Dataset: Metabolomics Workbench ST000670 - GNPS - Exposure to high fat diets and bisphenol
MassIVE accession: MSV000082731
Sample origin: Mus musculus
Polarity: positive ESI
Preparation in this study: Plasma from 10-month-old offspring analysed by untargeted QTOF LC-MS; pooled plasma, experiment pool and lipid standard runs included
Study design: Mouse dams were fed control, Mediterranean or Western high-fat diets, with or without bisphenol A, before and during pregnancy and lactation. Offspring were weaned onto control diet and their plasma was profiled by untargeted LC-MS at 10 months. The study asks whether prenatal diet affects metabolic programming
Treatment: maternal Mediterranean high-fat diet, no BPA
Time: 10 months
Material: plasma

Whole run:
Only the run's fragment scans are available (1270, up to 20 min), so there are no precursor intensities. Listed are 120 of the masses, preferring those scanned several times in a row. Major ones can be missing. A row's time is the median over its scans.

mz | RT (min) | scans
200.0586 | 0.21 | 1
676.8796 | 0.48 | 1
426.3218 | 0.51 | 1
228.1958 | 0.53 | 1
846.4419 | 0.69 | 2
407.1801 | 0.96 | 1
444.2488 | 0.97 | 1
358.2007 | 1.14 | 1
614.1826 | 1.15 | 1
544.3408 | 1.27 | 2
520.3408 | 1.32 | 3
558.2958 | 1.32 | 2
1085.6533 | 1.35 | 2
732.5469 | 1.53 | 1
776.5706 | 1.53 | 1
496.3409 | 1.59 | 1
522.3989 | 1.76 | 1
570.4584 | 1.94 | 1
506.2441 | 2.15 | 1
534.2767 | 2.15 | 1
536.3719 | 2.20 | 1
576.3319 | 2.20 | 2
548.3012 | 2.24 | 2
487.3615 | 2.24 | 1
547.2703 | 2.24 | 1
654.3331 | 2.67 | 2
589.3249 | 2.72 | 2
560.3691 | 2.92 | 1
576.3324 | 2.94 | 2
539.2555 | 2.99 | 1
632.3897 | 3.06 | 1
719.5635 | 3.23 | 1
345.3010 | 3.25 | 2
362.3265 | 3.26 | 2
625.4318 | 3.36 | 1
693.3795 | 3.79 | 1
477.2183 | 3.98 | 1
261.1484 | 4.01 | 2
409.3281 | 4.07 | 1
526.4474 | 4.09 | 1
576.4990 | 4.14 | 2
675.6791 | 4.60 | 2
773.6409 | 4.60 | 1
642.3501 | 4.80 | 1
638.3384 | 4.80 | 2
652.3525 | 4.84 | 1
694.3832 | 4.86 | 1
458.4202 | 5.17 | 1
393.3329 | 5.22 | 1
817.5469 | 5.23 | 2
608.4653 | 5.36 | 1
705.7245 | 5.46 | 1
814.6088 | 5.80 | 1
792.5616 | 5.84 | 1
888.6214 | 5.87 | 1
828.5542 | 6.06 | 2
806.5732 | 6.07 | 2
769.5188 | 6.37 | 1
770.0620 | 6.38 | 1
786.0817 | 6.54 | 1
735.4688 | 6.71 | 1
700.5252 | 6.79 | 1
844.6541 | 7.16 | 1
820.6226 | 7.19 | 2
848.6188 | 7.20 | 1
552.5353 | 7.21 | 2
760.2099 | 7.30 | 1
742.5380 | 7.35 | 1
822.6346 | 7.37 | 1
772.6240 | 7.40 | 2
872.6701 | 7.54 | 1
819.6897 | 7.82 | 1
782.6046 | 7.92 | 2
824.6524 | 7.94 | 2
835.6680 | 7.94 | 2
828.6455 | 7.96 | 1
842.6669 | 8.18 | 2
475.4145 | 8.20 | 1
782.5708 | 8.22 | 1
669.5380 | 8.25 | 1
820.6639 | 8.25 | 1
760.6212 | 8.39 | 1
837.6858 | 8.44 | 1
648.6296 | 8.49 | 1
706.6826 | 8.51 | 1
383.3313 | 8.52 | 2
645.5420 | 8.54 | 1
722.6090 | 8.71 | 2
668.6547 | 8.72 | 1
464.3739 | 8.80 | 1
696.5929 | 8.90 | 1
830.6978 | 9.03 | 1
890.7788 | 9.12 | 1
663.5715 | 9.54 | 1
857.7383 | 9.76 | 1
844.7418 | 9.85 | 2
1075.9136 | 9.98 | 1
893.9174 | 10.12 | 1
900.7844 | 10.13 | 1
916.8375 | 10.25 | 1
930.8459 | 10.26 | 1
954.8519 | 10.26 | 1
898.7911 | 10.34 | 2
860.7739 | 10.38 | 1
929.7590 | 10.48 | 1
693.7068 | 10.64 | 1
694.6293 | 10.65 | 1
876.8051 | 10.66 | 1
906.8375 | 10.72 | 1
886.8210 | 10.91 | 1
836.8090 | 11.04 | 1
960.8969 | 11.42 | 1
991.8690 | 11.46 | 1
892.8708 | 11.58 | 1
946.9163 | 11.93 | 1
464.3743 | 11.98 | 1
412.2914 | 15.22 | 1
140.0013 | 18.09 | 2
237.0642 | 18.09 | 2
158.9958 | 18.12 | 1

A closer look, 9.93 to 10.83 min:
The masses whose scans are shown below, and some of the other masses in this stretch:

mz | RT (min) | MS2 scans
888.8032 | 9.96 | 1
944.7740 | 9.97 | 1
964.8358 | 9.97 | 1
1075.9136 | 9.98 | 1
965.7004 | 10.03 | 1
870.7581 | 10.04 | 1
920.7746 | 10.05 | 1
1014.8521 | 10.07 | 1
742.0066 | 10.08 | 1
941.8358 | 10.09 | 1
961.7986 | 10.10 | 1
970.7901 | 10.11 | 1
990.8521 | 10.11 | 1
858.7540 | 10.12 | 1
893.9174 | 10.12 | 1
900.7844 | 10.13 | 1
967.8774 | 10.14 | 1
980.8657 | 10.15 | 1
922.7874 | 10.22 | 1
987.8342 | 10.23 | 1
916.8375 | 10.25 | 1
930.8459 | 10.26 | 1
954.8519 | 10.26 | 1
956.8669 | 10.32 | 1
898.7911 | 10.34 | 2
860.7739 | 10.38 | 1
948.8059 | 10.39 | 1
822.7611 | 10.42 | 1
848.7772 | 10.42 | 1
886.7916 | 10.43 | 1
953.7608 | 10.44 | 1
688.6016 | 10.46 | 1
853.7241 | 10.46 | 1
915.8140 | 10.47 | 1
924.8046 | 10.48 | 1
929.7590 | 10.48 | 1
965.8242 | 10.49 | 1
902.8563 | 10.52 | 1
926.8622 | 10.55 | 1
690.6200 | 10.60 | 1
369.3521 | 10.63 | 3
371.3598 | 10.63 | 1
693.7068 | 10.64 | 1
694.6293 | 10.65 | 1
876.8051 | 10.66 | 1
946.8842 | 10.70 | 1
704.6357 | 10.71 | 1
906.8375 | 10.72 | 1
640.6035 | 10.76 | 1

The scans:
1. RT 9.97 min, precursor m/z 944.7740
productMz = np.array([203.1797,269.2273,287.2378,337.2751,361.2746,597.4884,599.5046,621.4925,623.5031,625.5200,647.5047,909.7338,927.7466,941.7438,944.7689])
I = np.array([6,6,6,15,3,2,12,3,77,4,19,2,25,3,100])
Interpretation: Level 3: TG 58:10 | C61H98O6 | [M+NH4]+.
Peak formulas, by exact mass: 944.7689: precursor; 927.7466: C61H99O6+; 647.5047: C43H67O4+; 625.5200: C41H69O4+; 623.5031: C41H67O4+; 599.5046: C39H67O4+; 361.2746: C23H37O3+; 337.2751: C21H37O3+; 287.2378: C20H31O+; 269.2273: C20H29+; 203.1797: C15H23+

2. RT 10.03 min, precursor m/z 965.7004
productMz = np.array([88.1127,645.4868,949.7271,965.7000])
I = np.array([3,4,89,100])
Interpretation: Elutes with scan 1, and the two masses fit one molecule, C61H98O6, as [M+NH4]+ there and [M+K]+ here. That would make the ion C61H98KO6+.

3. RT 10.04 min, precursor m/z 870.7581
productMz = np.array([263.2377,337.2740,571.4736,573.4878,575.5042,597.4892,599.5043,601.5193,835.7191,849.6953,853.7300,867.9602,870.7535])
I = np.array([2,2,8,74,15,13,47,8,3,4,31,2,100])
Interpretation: Level 3: TG 52:5 | C55H96O6 | [M+NH4]+.
Peak formulas, by exact mass: 870.7535: precursor; 853.7300: C55H97O6+; 601.5193: C39H69O4+; 599.5043: C39H67O4+; 597.4892: C39H65O4+; 575.5042: C37H67O4+; 573.4878: C37H65O4+; 571.4736: C37H63O4+

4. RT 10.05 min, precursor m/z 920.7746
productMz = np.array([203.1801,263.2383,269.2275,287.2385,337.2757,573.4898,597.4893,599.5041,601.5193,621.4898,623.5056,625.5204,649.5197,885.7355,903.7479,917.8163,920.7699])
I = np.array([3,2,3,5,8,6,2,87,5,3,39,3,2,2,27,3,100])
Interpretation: triacylglycerol; TG 56:8; C59H98O6; [M+NH4]+.
Peak formulas, by exact mass: 920.7699: precursor; 903.7479: C59H99O6+; 623.5056: C41H67O4+; 601.5193: C39H69O4+; 599.5041: C39H67O4+; 573.4898: C37H65O4+; 337.2757: C21H37O3+; 287.2385: C20H31O+

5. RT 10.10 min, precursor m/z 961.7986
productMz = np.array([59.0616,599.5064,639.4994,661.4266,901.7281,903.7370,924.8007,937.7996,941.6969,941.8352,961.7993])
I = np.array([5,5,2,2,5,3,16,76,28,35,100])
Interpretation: Ion formula C61H105N2O6+; adduct and structure open. This ion alone may not settle the call.

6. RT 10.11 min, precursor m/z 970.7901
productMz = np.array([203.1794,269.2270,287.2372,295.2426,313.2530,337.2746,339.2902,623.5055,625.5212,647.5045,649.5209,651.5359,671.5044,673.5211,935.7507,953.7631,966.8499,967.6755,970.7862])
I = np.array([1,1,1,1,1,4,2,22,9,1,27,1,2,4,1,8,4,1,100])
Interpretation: Level 3: TG 60:11 | C63H100O6 | [M+NH4]+.
Peak formulas, by exact mass: 970.7862: precursor; 953.7631: C63H101O6+; 673.5211: C45H69O4+; 671.5044: C45H67O4+; 649.5209: C43H69O4+; 625.5212: C41H69O4+; 623.5055: C41H67O4+; 339.2902: C21H39O3+; 337.2746: C21H37O3+; 287.2372: C20H31O+; 269.2270: C20H29+; 203.1794: C15H23+

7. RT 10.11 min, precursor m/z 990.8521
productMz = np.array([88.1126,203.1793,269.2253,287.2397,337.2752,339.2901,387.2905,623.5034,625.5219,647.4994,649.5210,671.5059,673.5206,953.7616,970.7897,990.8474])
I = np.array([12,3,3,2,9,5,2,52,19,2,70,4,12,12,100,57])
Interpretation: Best ion formula, uncertain: C64H112NO6+. (p = 0.61).
Peak formulas, by exact mass: 990.8474: precursor; 649.5210: C43H69O4+; 625.5219: C41H69O4+; 623.5034: C41H67O4+; 339.2901: C21H39O3+; 337.2752: C21H37O3+

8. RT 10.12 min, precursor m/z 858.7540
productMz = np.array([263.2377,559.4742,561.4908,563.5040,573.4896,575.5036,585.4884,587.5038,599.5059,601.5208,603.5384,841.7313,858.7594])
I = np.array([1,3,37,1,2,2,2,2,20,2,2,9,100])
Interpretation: triacylglycerol; TG 51:4; C54H96O6; [M+NH4]+.
Peak formulas, by exact mass: 858.7594: precursor; 841.7313: C54H97O6+; 603.5384: C39H71O4+; 601.5208: C39H69O4+; 599.5059: C39H67O4+; 587.5038: C38H67O4+; 585.4884: C38H65O4+; 575.5036: C37H67O4+; 573.4896: C37H65O4+; 561.4908: C36H65O4+; 559.4742: C36H63O4+

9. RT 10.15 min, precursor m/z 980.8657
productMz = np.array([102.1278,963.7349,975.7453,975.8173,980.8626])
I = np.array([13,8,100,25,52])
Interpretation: Best ion formula, uncertain: C63H114NO6+. A better scan would help confirm this. Much of the strong signal is not assigned to this ion.

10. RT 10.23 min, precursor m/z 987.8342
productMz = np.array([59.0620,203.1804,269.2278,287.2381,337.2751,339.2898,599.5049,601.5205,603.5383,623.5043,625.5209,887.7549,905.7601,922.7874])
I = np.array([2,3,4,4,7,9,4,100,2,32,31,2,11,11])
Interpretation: Best ion formula, uncertain: C63H112NaO6+.
Peak formulas, by exact mass: 337.2751: C21H37O3+; 287.2381: C20H31O+

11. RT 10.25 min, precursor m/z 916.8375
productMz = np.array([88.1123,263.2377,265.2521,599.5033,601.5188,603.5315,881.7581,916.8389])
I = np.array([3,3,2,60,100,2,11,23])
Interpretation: Best ion formula, uncertain: C58H110NO6+.
Peak formulas, by exact mass: 916.8389: precursor; 601.5188: C39H69O4+

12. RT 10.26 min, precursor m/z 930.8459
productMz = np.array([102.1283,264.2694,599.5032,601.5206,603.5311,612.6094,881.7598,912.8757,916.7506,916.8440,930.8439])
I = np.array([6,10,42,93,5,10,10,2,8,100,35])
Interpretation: Best ion formula, uncertain: C59H112NO6+.

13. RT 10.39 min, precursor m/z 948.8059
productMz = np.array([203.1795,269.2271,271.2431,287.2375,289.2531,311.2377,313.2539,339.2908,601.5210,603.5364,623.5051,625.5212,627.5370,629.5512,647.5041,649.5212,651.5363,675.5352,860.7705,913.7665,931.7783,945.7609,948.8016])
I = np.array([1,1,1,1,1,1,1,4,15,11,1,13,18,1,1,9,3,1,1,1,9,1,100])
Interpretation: [M+NH4]+ of TG 58:8, C61H102O6 (rule-based lipid annotation).
Peak formulas, by exact mass: 948.8016: precursor; 931.7783: C61H103O6+; 913.7665: C61H101O5+; 675.5352: C45H71O4+; 651.5363: C43H71O4+; 649.5212: C43H69O4+; 647.5041: C43H67O4+; 627.5370: C41H71O4+; 625.5212: C41H69O4+; 623.5051: C41H67O4+; 603.5364: C39H71O4+; 601.5210: C39H69O4+; 339.2908: C21H39O3+; 313.2539: C22H33O+; 287.2375: C20H31O+; 271.2431: C20H31+; 269.2271: C20H29+; 203.1795: C15H23+

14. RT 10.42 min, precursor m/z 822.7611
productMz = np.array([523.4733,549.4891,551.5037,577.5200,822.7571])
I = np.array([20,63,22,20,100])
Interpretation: Likely formula C51H96O6 ([M+NH4]+, ion C51H100NO6+). (p = 1.00). Likely class: Glycerolipids.
Peak formulas, by exact mass: 822.7571: precursor; 577.5200: C37H69O4+; 551.5037: C35H67O4+; 549.4891: C35H65O4+; 523.4733: C33H63O4+

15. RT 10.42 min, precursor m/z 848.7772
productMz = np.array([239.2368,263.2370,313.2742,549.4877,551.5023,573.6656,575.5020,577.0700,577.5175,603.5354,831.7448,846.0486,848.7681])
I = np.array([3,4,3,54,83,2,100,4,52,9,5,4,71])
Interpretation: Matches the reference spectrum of TG 50:2: C53H98O6, ion [M+NH4]+. Compound class: triacylglycerol.
Peak formulas, by exact mass: 848.7681: precursor; 831.7448: C53H99O6+; 603.5354: C39H71O4+; 577.5175: C37H69O4+; 575.5020: C37H67O4+; 551.5023: C35H67O4+; 549.4877: C35H65O4+; 313.2742: C19H37O3+; 263.2370: C18H31O+; 239.2368: C16H31O+

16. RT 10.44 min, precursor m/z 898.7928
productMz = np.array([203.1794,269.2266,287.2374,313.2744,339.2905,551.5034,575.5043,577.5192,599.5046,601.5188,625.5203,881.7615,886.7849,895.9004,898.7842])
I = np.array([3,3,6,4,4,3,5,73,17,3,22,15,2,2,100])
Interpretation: Ion formula C57H104NO6+; adduct and structure open. (p = 1.00). Likely class: Glycerolipids.
Peak formulas, by exact mass: 898.7842: precursor; 881.7615: C57H101O6+; 625.5203: C41H69O4+; 601.5188: C39H69O4+; 599.5046: C39H67O4+; 577.5192: C37H69O4+; 575.5043: C37H67O4+; 551.5034: C35H67O4+; 339.2905: C21H39O3+; 313.2744: C19H37O3+; 287.2374: C20H31O+; 269.2266: C20H29+

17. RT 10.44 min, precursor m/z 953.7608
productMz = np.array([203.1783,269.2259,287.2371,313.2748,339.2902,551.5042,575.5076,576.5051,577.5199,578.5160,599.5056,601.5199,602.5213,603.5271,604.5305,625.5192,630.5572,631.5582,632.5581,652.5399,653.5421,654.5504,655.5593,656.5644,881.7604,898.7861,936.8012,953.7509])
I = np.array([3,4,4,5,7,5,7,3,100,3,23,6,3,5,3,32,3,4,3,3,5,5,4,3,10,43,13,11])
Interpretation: Comes out with scan 13, and together they fit one molecule, C61H102O6, as [M+NH4]+ there and [M+Na]+ here. The ion is then C61H102NaO6+.
Peak formulas, by exact mass: 953.7509: precursor; 655.5593: C41H76NaO4+; 575.5076: C37H67O4+; 339.2902: C21H39O3+; 313.2748: C19H37O3+

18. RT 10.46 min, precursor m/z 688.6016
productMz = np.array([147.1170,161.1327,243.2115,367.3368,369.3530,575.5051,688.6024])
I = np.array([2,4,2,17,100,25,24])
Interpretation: Ion formula C47H78NO2+; adduct and structure open. (p = 1.00). Likely class: Steroids and steroid derivatives.
Peak formulas, by exact mass: 688.6024: precursor; 575.5051: C40H65NO+•; 369.3530: C27H45+; 367.3368: C27H43+

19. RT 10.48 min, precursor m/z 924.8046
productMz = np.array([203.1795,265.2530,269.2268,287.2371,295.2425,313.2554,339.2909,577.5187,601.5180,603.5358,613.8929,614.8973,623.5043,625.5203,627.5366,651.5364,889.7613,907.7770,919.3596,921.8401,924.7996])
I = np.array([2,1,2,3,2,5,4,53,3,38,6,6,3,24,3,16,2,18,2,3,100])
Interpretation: triacylglycerol; TG 56:6; C59H102O6; [M+NH4]+.
Peak formulas, by exact mass: 924.7996: precursor; 907.7770: C59H103O6+; 651.5364: C43H71O4+; 627.5366: C41H71O4+; 625.5203: C41H69O4+; 623.5043: C41H67O4+; 603.5358: C39H71O4+; 601.5180: C39H69O4+; 577.5187: C37H69O4+; 339.2909: C21H39O3+; 313.2554: C22H33O+; 287.2371: C20H31O+

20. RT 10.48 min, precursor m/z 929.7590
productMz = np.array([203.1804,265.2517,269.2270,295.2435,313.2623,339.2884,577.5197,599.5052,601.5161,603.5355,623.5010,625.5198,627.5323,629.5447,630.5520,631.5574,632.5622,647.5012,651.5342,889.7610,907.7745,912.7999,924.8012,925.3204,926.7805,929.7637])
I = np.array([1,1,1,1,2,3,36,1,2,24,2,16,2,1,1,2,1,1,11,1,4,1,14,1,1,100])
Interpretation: Comes out with scan 19, and together they fit one molecule, C59H102O6, as [M+NH4]+ there and [M+Na]+ here. So this ion is probably C59H102NaO6+.

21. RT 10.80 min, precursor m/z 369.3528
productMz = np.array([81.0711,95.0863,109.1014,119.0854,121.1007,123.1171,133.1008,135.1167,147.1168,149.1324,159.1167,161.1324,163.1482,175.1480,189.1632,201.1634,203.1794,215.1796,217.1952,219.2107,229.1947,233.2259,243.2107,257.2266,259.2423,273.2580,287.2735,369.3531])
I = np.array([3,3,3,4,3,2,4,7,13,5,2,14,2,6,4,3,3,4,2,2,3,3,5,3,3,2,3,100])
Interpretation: Ion formula C27H45+; adduct and structure open. (p = 1.00). Likely class: Steroids and steroid derivatives.
Peak formulas, by exact mass: 369.3531: precursor; 287.2735: C21H35+; 273.2580: C20H33+; 259.2423: C19H31+; 257.2266: C19H29+; 243.2107: C18H27+; 233.2259: C17H29+; 229.1947: C17H25+; 219.2107: C16H27+; 217.1952: C16H25+; 215.1796: C16H23+; 203.1794: C15H23+; 201.1634: C15H21+; 189.1632: C14H21+; 175.1480: C13H19+; 163.1482: C12H19+; 161.1324: C12H17+; 159.1167: C12H15+; 149.1324: C11H17+; 147.1168: C11H15+; 135.1167: C10H15+; 133.1008: C10H13+; 123.1171: C9H15+; 121.1007: C9H13+; 119.0854: C9H11+; 109.1014: C8H13+; 95.0863: C7H11+; 81.0711: C6H9+

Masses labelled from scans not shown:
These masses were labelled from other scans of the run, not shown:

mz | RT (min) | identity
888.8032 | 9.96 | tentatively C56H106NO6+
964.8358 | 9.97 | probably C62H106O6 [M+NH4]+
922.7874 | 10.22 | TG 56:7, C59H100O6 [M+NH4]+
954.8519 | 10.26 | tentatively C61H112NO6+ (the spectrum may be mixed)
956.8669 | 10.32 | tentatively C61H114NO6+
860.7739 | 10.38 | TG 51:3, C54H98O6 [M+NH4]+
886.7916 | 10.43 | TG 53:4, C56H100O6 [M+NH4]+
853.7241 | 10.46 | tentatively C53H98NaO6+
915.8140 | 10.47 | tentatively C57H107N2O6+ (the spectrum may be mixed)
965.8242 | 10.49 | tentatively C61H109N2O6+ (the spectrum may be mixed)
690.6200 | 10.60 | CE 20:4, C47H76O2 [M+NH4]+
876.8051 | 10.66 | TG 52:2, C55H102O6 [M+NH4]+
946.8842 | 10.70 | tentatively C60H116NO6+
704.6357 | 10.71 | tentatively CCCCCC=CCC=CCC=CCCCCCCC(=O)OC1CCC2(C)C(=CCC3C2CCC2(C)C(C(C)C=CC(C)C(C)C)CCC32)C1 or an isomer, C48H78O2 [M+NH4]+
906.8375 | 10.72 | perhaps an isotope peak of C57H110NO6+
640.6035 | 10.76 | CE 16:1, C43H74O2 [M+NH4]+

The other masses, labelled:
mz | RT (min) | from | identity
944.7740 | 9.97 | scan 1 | TG 58:10, C61H98O6 [M+NH4]+
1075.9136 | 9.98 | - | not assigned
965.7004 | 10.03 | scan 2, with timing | probably [M+K]+ of the molecule that gives 944.7740 (TG 58:10)
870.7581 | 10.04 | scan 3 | TG 52:5, C55H96O6 [M+NH4]+
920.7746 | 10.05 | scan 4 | TG 56:8, C59H98O6 [M+NH4]+
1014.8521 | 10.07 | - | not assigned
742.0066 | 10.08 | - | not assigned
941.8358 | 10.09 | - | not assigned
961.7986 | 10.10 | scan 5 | probably C61H105N2O6+
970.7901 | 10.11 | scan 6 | TG 60:11, C63H100O6 [M+NH4]+
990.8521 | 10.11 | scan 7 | tentatively C64H112NO6+
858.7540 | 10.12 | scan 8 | TG 51:4, C54H96O6 [M+NH4]+
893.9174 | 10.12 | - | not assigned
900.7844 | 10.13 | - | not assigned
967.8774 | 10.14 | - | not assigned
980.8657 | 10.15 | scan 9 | tentatively C63H114NO6+ (the spectrum may be mixed)
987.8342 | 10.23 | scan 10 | tentatively C63H112NaO6+
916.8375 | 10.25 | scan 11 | tentatively C58H110NO6+
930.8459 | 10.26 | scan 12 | tentatively C59H112NO6+
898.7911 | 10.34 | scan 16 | C57H104NO6+
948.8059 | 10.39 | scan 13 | TG 58:8, C61H102O6 [M+NH4]+
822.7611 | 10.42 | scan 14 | probably C51H96O6 [M+NH4]+
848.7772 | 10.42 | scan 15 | putatively TG 50:2, C53H98O6 [M+NH4]+
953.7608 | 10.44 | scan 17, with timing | probably [M+Na]+ of the molecule that gives 948.8059 (TG 58:8)
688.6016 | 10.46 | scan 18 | C47H78NO2+
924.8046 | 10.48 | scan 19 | TG 56:6, C59H102O6 [M+NH4]+
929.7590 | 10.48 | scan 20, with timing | probably [M+Na]+ of the molecule that gives 924.8046 (TG 56:6)
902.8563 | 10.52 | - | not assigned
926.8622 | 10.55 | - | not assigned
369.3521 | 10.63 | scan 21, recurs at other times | C27H45+ (perhaps background, or a peak's tail)
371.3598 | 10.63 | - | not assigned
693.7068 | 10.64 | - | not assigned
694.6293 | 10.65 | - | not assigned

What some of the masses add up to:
- At 9.97 min, 2 masses probably come from one molecule, TG 58:10 (C61H98O6): 944.7740 [M+NH4]+ and 965.7004 [M+K]+.
- At 10.39 min, 2 masses probably come from one molecule, TG 58:8 (C61H102O6): 948.8059 [M+NH4]+ and 953.7608 [M+Na]+.
- At 10.48 min, 2 masses probably come from one molecule, TG 56:6 (C59H102O6): 924.8046 [M+NH4]+ and 929.7590 [M+Na]+.